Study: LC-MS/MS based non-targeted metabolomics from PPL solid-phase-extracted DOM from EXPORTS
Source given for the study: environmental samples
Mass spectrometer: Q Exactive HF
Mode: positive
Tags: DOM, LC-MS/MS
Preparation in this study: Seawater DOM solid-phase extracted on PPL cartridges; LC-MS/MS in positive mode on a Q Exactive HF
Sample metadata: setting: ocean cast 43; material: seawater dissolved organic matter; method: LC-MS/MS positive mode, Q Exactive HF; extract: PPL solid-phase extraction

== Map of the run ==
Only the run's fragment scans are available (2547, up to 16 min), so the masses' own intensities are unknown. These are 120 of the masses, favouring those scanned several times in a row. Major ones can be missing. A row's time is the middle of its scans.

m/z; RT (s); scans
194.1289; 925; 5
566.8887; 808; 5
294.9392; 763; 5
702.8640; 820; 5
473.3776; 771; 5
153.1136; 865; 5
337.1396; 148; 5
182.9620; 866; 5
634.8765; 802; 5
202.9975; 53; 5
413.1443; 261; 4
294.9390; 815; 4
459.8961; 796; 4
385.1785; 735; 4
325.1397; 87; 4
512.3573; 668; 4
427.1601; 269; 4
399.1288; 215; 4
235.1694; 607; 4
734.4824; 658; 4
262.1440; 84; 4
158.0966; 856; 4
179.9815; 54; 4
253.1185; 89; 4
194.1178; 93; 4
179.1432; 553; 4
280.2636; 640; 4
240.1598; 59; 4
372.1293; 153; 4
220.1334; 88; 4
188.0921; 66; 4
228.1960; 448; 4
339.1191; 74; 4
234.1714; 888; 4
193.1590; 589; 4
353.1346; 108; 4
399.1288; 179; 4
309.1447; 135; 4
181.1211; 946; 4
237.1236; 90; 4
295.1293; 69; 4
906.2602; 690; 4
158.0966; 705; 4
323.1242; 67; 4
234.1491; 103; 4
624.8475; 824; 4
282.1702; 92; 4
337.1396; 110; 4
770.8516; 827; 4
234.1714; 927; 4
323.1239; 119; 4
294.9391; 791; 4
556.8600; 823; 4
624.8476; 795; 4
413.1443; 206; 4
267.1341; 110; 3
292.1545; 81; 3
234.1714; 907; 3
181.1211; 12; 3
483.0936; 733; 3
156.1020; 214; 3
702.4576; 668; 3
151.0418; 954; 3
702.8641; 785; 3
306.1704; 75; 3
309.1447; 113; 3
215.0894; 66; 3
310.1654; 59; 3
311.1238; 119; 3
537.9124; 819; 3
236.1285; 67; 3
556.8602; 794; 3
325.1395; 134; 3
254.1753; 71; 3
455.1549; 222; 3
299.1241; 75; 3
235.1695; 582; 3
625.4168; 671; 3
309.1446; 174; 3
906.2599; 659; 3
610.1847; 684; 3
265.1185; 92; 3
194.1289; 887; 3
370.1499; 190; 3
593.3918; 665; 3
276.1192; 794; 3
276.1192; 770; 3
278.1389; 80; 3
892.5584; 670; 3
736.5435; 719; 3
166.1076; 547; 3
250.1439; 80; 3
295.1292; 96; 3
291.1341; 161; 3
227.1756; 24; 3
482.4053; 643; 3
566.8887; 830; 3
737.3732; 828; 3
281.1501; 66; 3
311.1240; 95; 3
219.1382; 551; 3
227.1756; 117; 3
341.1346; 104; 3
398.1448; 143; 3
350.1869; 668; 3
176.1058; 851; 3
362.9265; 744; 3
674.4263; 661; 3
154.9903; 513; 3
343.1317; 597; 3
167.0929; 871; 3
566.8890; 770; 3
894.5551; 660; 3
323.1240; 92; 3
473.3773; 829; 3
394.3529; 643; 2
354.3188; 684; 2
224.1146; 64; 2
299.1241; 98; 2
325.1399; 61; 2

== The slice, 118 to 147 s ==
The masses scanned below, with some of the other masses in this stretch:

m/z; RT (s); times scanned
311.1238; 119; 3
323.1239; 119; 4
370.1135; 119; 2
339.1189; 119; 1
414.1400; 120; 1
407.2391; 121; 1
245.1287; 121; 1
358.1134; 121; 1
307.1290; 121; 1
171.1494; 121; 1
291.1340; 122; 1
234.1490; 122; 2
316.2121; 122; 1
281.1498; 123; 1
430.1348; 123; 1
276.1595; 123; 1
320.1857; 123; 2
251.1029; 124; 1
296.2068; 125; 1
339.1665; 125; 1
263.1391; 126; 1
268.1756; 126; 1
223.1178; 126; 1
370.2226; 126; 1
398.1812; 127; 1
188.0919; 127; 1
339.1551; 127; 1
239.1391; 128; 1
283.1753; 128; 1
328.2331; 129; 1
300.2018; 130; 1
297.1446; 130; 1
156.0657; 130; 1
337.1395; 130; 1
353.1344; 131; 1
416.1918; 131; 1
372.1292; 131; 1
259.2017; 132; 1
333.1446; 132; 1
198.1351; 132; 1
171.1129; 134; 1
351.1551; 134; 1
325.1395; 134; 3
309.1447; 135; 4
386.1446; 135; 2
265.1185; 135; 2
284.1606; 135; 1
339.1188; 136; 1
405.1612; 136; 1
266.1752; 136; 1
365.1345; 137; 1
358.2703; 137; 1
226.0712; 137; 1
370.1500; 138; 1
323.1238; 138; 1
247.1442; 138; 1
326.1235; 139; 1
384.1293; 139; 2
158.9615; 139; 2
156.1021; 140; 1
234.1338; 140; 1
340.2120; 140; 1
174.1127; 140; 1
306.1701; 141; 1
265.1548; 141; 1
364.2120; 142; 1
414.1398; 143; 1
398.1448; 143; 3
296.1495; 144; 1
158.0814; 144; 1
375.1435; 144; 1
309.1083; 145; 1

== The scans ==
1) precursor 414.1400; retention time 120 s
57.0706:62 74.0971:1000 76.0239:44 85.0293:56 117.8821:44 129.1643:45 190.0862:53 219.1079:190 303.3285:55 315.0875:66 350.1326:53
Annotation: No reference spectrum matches. Formula: undetermined. Small ions: 74.0971 C4H12N+, 57.0706 C4H9+.

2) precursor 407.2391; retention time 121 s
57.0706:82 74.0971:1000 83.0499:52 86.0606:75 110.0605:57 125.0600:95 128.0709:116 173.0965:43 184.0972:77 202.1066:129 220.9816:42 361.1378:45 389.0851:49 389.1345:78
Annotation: Tentative composition C18H35N2O8+. This ion alone may not settle the call. (p = 0.62).
Fragment ions:
57.0706 C4H9+
74.0971 C4H12N+
83.0499 C5H7O+
86.0606 C4H8NO+
110.0605 C6H8NO+
125.0600 C7H9O2+
128.0709 C6H10NO2+
173.0965 C12H13O+
184.0972 C9H14NO3+

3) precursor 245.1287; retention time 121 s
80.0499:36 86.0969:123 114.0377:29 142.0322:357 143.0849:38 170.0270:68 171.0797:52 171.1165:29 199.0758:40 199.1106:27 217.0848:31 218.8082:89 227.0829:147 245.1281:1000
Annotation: The ion is C14H17N2O2+. Possibly formed in the source.

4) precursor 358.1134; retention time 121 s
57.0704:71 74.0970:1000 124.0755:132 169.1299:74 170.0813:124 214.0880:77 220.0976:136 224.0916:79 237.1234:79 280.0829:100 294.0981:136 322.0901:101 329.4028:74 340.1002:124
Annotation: Tentative composition C15H20NO9+. (p = 0.77).
Fragment ions:
57.0704 C4H9+
74.0970 C4H12N+
124.0755 C7H10NO+
170.0813 C8H12NO3+ (loss of C7H8O6)
214.0880 C13H12NO2+
220.0976 C12H14NO3+ (loss of C3H6O6)
280.0829 C13H14NO6+ (loss of C2H6O3)
294.0981 C14H16NO6+ (loss of CH2O2 + H2O)

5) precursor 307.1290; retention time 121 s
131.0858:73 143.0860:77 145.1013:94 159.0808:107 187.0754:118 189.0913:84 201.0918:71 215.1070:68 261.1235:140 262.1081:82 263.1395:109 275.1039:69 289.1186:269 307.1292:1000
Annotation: Tentative composition C15H19N2O5+. (p = 0.86).
Fragment ions:
131.0858 C10H11+ (loss of C5H8N2O5)
143.0860 C11H11+ (loss of C4H8N2O5)
145.1013 C11H13+ (loss of C4H6N2O5)
159.0808 C11H11O+ (loss of C4H8N2O4)
187.0754 C12H11O2+ (loss of C3H8N2O3)
189.0913 C12H13O2+ (loss of C3H6N2O3)
201.0918 C13H13O2+ (loss of C2H6N2O3)
215.1070 C14H15O2+ (loss of CH4N2O3)
261.1235 C14H17N2O3+ (loss of CH2O2)
262.1081 C14H16NO4+ (loss of CH3NO)
263.1395 C14H19N2O3+ (loss of CO2)
275.1039 C14H15N2O4+ (loss of CH4O)
289.1186 C15H17N2O4+ (loss of H2O)
307.1292 C15H19N2O5+ precursor

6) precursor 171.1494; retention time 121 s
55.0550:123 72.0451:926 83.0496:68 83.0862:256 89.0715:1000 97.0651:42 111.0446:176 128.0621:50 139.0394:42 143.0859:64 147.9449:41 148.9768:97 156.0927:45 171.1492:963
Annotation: Likely formula C9H18N2O ([M+H]+, ion C9H19N2O+). (p = 0.87).
Candidates for C9H18N2O [M+H]+, with the chance of each:
3-Cyclohexyl-1,1-dimethylurea, CN(C)C(=O)NC1CCCCC1: 0.14
none of these: 0.86
Fragment ions:
55.0550 C4H7+ (loss of C5H12N2O)
72.0451 C3H6NO+ (loss of C6H13N)
83.0496 C5H7O+ (loss of C4H12N2)
83.0862 C6H11+ (loss of C3H8N2O)
89.0715 C3H9N2O+ (loss of C6H10)
97.0651 C6H9O+ (loss of C3H10N2)
171.1492 C9H19N2O+ precursor

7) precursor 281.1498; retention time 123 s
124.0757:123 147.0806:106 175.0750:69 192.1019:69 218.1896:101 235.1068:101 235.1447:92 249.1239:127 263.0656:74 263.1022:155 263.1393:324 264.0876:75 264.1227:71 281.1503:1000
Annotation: Tentative composition C14H21N2O4+. (p = 0.82).
Fragment ions:
124.0757 C7H10NO+ (loss of C7H11NO3)
147.0806 C10H11O+ (loss of C4H10N2O3)
175.0750 C11H11O2+ (loss of C3H10N2O2)
192.1019 C11H14NO2+ (loss of C3H7NO2)
235.1447 C13H19N2O2+ (loss of CH2O2)
249.1239 C13H17N2O3+ (loss of CH4O)
263.1393 C14H19N2O3+ (loss of H2O)
281.1503 C14H21N2O4+ precursor

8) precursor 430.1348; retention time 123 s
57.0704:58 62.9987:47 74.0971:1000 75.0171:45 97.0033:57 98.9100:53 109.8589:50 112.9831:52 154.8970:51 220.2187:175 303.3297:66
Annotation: Tentative composition C22H25ClN3O2S+. This scan alone may not settle the call. (p = 0.75).
Fragment ions:
57.0704 C4H9+
74.0971 C4H12N+
97.0033 C3HN2O2+
112.9831 C2H6ClOS+

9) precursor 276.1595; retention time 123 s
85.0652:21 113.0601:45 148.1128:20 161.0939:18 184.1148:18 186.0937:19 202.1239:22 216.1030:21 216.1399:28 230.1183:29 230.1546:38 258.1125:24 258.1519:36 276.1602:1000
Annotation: Likely formula C16H21NO3 ([M+H]+, ion C16H22NO3+). (p = 0.72).
Fragment ions:
85.0652 C5H9O+ (loss of C11H13NO2)
113.0601 C6H9O2+ (loss of C10H13NO)
148.1128 C10H14N+ (loss of C6H8O3)
202.1239 C13H16NO+ (loss of C3H6O2)
216.1030 C13H14NO2+ (loss of C3H8O)
216.1399 C14H18NO+ (loss of C2H4O2)
230.1183 C14H16NO2+ (loss of C2H6O)
230.1546 C15H20NO+ (loss of CH2O2)
276.1602 C16H22NO3+ precursor

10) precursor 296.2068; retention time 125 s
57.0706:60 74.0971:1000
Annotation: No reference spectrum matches. Ranked ion formulas (unconfirmed): C13H30NO6+ 0.34. Small ions: 74.0971 C4H12N+.

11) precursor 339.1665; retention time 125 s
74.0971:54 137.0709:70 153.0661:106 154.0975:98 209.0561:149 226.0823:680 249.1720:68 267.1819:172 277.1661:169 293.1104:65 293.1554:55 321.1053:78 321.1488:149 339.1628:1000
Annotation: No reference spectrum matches. Formula: undetermined. Small ions: 153.0661 C7H9N2O2+, 74.0971 C4H12N+.

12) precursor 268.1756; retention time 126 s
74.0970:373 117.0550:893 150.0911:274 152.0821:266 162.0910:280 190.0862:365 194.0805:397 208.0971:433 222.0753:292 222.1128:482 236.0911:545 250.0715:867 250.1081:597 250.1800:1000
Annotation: Tentative composition C11H26NO6+. The call may need more than this one scan.

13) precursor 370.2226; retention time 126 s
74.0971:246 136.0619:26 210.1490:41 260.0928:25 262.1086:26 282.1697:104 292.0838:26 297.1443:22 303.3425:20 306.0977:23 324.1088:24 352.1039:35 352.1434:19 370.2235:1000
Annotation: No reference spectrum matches. Formula: undetermined. Small ions: 136.0619 C5H6N5+, 74.0971 C4H12N+.

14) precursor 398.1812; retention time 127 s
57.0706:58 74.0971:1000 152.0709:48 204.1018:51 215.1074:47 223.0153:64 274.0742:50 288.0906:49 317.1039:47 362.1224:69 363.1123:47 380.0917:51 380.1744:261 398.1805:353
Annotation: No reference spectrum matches. Ranked ion formulas (unconfirmed): C19H28NO8+ 0.81. If right, neutral C19H27NO8, [M+H]+. Assuming C19H28NO8+: assigned ions: 317.1039 C17H17O6+, 215.1074 C14H15O2+, 204.1018 C12H14NO2+, 152.0709 C8H10NO2+, 74.0971 C4H12N+, 57.0706 C4H9+.

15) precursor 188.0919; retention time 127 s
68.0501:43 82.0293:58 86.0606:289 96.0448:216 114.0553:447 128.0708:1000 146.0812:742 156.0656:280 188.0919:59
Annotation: Likely formula C8H13NO4 ([M+H]+, ion C8H14NO4+). (p = 0.89).
Candidates for C8H13NO4 [M+H]+, with the chance of each:
methyl (2S,4R)-1-acetyl-4-hydroxypyrrolidine-2-carboxylate, COC(=O)C1CC(O)CN1C(C)=O: 0.09
methyl (Z)-2-acetamido-4-methoxybut-2-enoate, COCC=C(NC(C)=O)C(=O)OC: 0.06
none of these: 0.85
Fragment ions:
68.0501 C4H6N+ (loss of C4H8O4)
82.0293 C4H4NO+ (loss of C4H10O3)
86.0606 C4H8NO+ (loss of C4H6O3)
96.0448 C5H6NO+ (loss of C3H8O3)
114.0553 C5H8NO2+ (loss of C3H6O2)
128.0708 C6H10NO2+ (loss of C2H4O2)
146.0812 C6H12NO3+ (loss of C2H2O)
156.0656 C7H10NO3+ (loss of CH4O)
188.0919 C8H14NO4+ precursor

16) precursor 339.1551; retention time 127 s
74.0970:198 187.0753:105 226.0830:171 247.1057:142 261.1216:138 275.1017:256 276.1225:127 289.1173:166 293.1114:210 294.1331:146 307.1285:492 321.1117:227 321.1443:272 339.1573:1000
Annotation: Tentative composition C16H23N2O6+. This ion alone may not settle the call.

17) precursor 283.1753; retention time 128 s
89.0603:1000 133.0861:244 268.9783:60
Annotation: Likely Hexaethylene glycol, OCCOCCOCCOCCOCCOCCO (C12H26O7, [M+H]+). (p = 0.83). Likely class: Organooxygen compounds.
Candidates for C12H26O7 [M+H]+, with the chance of each:
Hexaethylene glycol, OCCOCCOCCOCCOCCOCCO: 0.83
none of these: 0.17
Fragment ions:
89.0603 C4H9O2+ (*CCOCCO)
133.0861 C6H13O3+ (*CCOCCOCCO)

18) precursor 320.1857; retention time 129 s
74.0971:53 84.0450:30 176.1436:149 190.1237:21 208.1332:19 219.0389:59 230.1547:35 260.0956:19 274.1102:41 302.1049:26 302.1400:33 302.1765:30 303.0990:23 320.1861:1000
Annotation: Tentative composition C18H26NO4+. (p = 0.86).
Fragment ions:
74.0971 C4H12N+
84.0450 C4H6NO+
176.1436 C12H18N+ (loss of C6H8O4)
190.1237 C12H16NO+ (loss of C6H10O3)
208.1332 C12H18NO2+ (loss of C6H8O2)
230.1547 C15H20NO+ (loss of C3H6O3)
302.1765 C18H24NO3+ (loss of H2O)
320.1861 C18H26NO4+ precursor

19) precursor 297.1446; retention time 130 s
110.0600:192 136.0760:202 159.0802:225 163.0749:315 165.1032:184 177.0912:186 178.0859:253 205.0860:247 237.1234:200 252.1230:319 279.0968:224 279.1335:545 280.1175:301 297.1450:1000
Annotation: Tentative composition C14H21N2O5+. (p = 0.84).
Fragment ions:
110.0600 C6H8NO+ (loss of C8H13NO4)
136.0760 C8H10NO+ (loss of C6H11NO4)
159.0802 C11H11O+ (loss of C3H10N2O4)
165.1032 C9H13N2O+ (loss of C5H8O4)
177.0912 C11H13O2+ (loss of C3H8N2O3)
178.0859 C10H12NO2+ (loss of C4H9NO3)
205.0860 C12H13O3+ (loss of C2H8N2O2)
237.1234 C12H17N2O3+ (loss of C2H4O2)
252.1230 C13H18NO4+ (loss of CH3NO)
297.1450 C14H21N2O5+ precursor

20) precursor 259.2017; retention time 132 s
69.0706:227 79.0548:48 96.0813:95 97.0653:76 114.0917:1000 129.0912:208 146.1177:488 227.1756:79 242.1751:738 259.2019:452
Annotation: Likely formula C13H26N2O3 ([M+H]+, ion C13H27N2O3+). (p = 0.99). Likely class: Fatty Acyls.
Candidates for C13H26N2O3 [M+H]+, with the chance of each:
methyl 6-(6-aminohexanoylamino)hexanoate, COC(=O)CCCCCNC(=O)CCCCCN (in silico): 0.14
none of these: 0.86
Fragment ions:
69.0706 C5H9+ (loss of C8H18N2O3)
79.0548 C6H7+
96.0813 C6H10N+ (loss of C7H17NO3)
97.0653 C6H9O+ (loss of C7H18N2O2)
114.0917 C6H12NO+ (loss of C7H15NO2)
129.0912 C7H13O2+ (loss of C6H14N2O)
146.1177 C7H16NO2+ (loss of C6H11NO)
227.1756 C12H23N2O2+ (loss of CH4O)
242.1751 C13H24NO3+ (loss of NH3)
259.2019 C13H27N2O3+ precursor

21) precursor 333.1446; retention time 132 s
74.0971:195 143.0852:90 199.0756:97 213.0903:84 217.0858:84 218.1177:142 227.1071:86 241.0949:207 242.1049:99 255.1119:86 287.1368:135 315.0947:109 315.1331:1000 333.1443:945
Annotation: The ion is C17H21N2O5+. This scan alone may not settle the call.

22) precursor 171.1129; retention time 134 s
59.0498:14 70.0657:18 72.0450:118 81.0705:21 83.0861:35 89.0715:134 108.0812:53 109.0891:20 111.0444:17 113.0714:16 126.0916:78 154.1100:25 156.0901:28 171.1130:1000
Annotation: The ion is C8H15N2O2+. (p = 0.94).
Fragment ions:
59.0498 C3H7O+ (loss of C5H8N2O)
70.0657 C4H8N+ (loss of C4H7NO2)
72.0450 C3H6NO+ (loss of C5H9NO)
81.0705 C6H9+ (loss of C2H6N2O2)
83.0861 C6H11+ (loss of C2H4N2O2)
89.0715 C3H9N2O+ (loss of C5H6O)
108.0812 C7H10N+ (loss of CH5NO2)
111.0444 C6H7O2+ (loss of C2H8N2)
113.0714 C5H9N2O+ (loss of C3H6O)
126.0916 C7H12NO+ (loss of CH3NO)
171.1130 C8H15N2O2+ precursor

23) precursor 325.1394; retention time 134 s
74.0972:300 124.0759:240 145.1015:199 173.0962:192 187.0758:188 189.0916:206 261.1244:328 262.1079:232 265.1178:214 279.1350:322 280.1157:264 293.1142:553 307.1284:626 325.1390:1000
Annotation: The ion is C15H21N2O6+. This scan alone may not settle the call. (p = 0.95).
Fragment ions:
74.0972 C4H12N+
124.0759 C7H10NO+
145.1015 C11H13+ (loss of C4H8N2O6)
173.0962 C12H13O+ (loss of C3H8N2O5)
187.0758 C12H11O2+ (loss of C3H10N2O4)
189.0916 C12H13O2+ (loss of C3H8N2O4)
261.1244 C14H17N2O3+ (loss of CH2O2 + H2O)
262.1079 C14H16NO4+ (loss of CH5NO2)
279.1350 C14H19N2O4+ (loss of CH2O2)
293.1142 C14H17N2O5+ (loss of CH4O)
325.1390 C15H21N2O6+ precursor

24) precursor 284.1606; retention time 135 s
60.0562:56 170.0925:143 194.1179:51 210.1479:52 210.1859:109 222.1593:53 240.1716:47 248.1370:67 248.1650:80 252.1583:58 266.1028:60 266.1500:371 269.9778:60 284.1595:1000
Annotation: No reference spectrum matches. Formula: undetermined. Neutral losses: H2O to 266.1500, CO2 to 240.1716.

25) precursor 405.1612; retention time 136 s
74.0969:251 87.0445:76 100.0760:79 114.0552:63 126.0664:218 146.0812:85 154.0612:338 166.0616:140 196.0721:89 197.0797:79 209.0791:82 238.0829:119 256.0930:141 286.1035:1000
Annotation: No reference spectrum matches. Formula: undetermined. Small ions: 146.0812 C6H12NO3+, 126.0664 C5H8N3O+, 114.0552 C5H8NO2+, 100.0760 C5H10NO+, 87.0445 C4H7O2+, 74.0969 C4H12N+.

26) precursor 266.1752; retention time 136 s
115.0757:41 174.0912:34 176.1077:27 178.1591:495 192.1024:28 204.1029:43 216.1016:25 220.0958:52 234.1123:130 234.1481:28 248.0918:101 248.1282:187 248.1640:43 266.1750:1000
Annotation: The ion is C15H24NO3+. (p = 0.99).
Fragment ions:
115.0757 C6H11O2+ (loss of C9H13NO)
176.1077 C11H14NO+ (loss of C4H10O2)
178.1591 C12H20N+ (loss of C3H4O3)
192.1024 C11H14NO2+ (loss of C4H10O)
204.1029 C12H14NO2+
266.1750 C15H24NO3+ precursor

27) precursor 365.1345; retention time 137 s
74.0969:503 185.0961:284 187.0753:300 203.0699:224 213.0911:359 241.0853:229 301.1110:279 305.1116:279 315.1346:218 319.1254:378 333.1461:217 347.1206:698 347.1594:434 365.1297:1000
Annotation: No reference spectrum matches. Formula: undetermined. Small ions: 74.0969 C4H12N+.

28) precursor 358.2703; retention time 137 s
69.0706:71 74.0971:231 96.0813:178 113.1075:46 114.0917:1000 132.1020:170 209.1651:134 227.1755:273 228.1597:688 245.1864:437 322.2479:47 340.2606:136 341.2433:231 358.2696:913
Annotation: Likely 6-[6-(6-aminohexanoylamino)hexanoylamino]hexanoic acid, NCCCCCC(=O)NCCCCCC(=O)NCCCCCC(=O)O (C18H35N3O4, [M+H]+). (p = 0.70).
Candidates for C18H35N3O4 [M+H]+, with the chance of each:
6-[6-(6-aminohexanoylamino)hexanoylamino]hexanoic acid, NCCCCCC(=O)NCCCCCC(=O)NCCCCCC(=O)O: 0.70
none of these: 0.30
Fragment ions:
69.0706 C5H9+
74.0971 C4H12N+ (*CCCCN)
96.0813 C6H10N+
113.1075 C6H13N2+
114.0917 C6H12NO+ (*C(=O)CCCCCN)
132.1020 C6H14NO2+ (*NCCCCCC(=O)O)
209.1651 C12H21N2O+ (loss of C6H15NO3)
227.1755 C12H23N2O2+ (*C(=O)CCCCCNC(=O)CCCCCN)
228.1597 C12H22NO3+ (*CCCCCC(=O)NCCCCCC(=O)O)
245.1864 C12H25N2O3+ (*NCCCCCC(=O)NCCCCCC(=O)O)
340.2606 C18H34N3O3+ (loss of H2O)
358.2696 C18H36N3O4+ precursor

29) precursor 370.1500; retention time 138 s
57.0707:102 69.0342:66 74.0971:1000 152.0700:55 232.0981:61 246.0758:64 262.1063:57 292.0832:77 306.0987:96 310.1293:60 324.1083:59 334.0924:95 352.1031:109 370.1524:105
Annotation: Tentative composition C17H24NO8+. (p = 0.56).
Fragment ions:
57.0707 C4H9+
69.0342 C4H5O+
74.0971 C4H12N+
232.0981 C13H14NO3+ (loss of C4H10O5)
292.0832 C14H14NO6+
306.0987 C15H16NO6+
310.1293 C15H20NO6+ (loss of C2H4O2)
324.1083 C15H18NO7+ (loss of C2H6O)
370.1524 C17H24NO8+ precursor

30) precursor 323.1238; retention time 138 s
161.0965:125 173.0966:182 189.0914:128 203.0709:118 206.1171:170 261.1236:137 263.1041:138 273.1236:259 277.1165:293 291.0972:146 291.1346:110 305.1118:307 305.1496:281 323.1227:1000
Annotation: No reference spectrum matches. Formula: undetermined. Neutral losses: C2H4O2 to 263.1041.

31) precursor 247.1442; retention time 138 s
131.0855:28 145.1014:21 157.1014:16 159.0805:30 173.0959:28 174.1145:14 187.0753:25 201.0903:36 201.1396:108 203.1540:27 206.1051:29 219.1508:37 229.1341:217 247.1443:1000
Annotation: The ion is C14H19N2O2+. (p = 0.98).
Fragment ions:
131.0855 C10H11+ (loss of C4H8N2O2)
145.1014 C11H13+ (loss of C3H6N2O2)
157.1014 C12H13+ (loss of C2H6N2O2)
159.0805 C11H11O+ (loss of C3H8N2O)
173.0959 C12H13O+ (loss of C2H6N2O)
187.0753 C12H11O2+ (loss of C2H8N2)
201.1396 C13H17N2+ (loss of CH2O2)
203.1540 C13H19N2+ (loss of CO2)
206.1051 C11H14N2O2+•
219.1508 C13H19N2O+ (loss of CO)
229.1341 C14H17N2O+ (loss of H2O)
247.1443 C14H19N2O2+ precursor

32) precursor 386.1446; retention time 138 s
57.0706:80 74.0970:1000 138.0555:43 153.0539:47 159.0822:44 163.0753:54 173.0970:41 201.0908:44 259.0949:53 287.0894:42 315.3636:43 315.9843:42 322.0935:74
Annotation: Tentative composition C17H24NO9+. This ion alone may not settle the call. (p = 0.80).
Fragment ions:
57.0706 C4H9+
74.0970 C4H12N+
138.0555 C7H8NO2+
163.0753 C10H11O2+
173.0970 C12H13O+
201.0908 C13H13O2+ (loss of C4H11NO7)
322.0935 C15H16NO7+

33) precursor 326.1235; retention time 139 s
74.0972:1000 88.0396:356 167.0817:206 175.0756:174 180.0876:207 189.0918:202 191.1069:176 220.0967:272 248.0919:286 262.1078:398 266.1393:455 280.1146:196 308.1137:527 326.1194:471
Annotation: Likely formula C15H19NO7 ([M+H]+, ion C15H20NO7+). (p = 0.92).
Fragment ions:
74.0972 C4H12N+
88.0396 C3H6NO2+
175.0756 C11H11O2+ (loss of C4H9NO5)
180.0876 C6H14NO5+ (loss of C9H6O2)
189.0918 C12H13O2+ (loss of C3H7NO5)
191.1069 C12H15O2+ (loss of C3H5NO5)
220.0967 C12H14NO3+ (loss of C3H6O4)
248.0919 C13H14NO4+ (loss of C2H6O3)
262.1078 C14H16NO4+ (loss of CH2O2 + H2O)
308.1137 C15H18NO6+ (loss of H2O)

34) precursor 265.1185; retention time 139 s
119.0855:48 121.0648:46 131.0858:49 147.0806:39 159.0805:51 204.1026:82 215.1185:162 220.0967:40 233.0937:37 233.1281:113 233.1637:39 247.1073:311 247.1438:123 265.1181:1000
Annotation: The ion is C13H17N2O4+.

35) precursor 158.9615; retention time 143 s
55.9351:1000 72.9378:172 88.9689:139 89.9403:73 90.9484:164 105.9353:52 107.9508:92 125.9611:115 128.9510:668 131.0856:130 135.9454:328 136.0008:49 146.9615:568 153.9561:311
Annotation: Reads as salt cluster ion. (p = 0.80)

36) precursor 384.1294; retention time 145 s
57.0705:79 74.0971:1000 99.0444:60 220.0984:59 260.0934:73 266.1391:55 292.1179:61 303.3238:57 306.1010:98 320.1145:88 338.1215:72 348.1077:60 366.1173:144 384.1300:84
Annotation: Tentative composition C17H22NO9+. This scan alone may not settle the call. (p = 0.87).
Fragment ions:
57.0705 C4H9+
74.0971 C4H12N+
99.0444 C5H7O2+
220.0984 C12H14NO3+ (loss of C5H8O6)
260.0934 C14H14NO4+ (loss of C3H8O5)
266.1391 C14H20NO4+ (loss of C3H2O5)
320.1145 C16H18NO6+ (loss of CH2O2 + H2O)
384.1300 C17H22NO9+ precursor

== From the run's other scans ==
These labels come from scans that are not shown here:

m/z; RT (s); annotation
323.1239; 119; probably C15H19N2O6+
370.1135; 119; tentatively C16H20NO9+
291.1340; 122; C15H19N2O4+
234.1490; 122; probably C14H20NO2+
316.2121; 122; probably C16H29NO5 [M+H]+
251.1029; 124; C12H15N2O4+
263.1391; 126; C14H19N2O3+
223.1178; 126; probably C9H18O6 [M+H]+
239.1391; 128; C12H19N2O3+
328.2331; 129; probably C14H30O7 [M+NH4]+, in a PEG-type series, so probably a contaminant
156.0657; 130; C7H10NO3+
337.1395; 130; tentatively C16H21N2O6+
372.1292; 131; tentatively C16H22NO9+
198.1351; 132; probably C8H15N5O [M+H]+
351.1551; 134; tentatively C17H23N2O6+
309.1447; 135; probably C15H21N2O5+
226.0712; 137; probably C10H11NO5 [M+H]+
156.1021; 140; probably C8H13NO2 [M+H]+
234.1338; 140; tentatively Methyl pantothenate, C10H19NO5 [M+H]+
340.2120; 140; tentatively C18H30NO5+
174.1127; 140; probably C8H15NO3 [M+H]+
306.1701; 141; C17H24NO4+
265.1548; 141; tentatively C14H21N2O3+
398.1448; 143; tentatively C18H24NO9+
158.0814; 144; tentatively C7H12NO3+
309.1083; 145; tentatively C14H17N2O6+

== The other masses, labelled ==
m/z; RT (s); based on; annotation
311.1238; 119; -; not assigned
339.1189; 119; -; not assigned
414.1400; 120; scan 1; not assigned
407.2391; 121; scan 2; tentatively C18H35N2O8+
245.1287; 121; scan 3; probably C14H17N2O2+
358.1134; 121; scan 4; tentatively C15H20NO9+
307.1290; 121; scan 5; tentatively C15H19N2O5+
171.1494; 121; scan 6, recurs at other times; probably C9H18N2O [M+H]+ (perhaps background, or a peak's tail)
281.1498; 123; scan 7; tentatively C14H21N2O4+
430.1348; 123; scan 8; tentatively C22H25ClN3O2S+
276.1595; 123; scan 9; probably C16H21NO3 [M+H]+
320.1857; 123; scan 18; tentatively C18H26NO4+
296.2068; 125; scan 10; not assigned
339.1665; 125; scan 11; not assigned
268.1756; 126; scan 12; tentatively C11H26NO6+
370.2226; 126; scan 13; not assigned
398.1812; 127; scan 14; not assigned
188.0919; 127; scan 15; probably C8H13NO4 [M+H]+
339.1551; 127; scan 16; tentatively C16H23N2O6+
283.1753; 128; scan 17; likely Hexaethylene glycol, C12H26O7 [M+H]+, usually a lab contaminant
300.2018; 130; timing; probably [M+NH4]+ of the molecule that gives 283.1753 (likely Hexaethylene glycol), usually a lab contaminant
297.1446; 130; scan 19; tentatively C14H21N2O5+
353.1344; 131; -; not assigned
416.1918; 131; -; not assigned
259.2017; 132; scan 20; probably C13H26N2O3 [M+H]+
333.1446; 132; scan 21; probably C17H21N2O5+
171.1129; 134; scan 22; C8H15N2O2+
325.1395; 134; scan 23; probably C15H21N2O6+
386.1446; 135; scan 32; tentatively C17H24NO9+
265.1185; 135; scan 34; probably C13H17N2O4+
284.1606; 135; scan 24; not assigned
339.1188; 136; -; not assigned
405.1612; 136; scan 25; not assigned
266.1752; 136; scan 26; C15H24NO3+
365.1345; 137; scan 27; not assigned
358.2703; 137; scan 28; likely 6-[6-(6-aminohexanoylamino)hexanoylamino]hexanoic acid, C18H35N3O4 [M+H]+, usually a lab contaminant
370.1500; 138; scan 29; tentatively C17H24NO8+
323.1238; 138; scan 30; not assigned
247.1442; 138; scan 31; C14H19N2O2+
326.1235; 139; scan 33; probably C15H19NO7 [M+H]+
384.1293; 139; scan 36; tentatively C17H22NO9+
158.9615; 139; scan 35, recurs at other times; probably a salt cluster ion (perhaps background, or a peak's tail)
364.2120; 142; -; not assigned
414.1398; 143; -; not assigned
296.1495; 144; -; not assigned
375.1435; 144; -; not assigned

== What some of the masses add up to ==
- At 128 s, 2 masses probably come from one molecule, likely Hexaethylene glycol (C12H26O7), usually a lab contaminant: 283.1753 [M+H]+ and 300.2018 [M+NH4]+.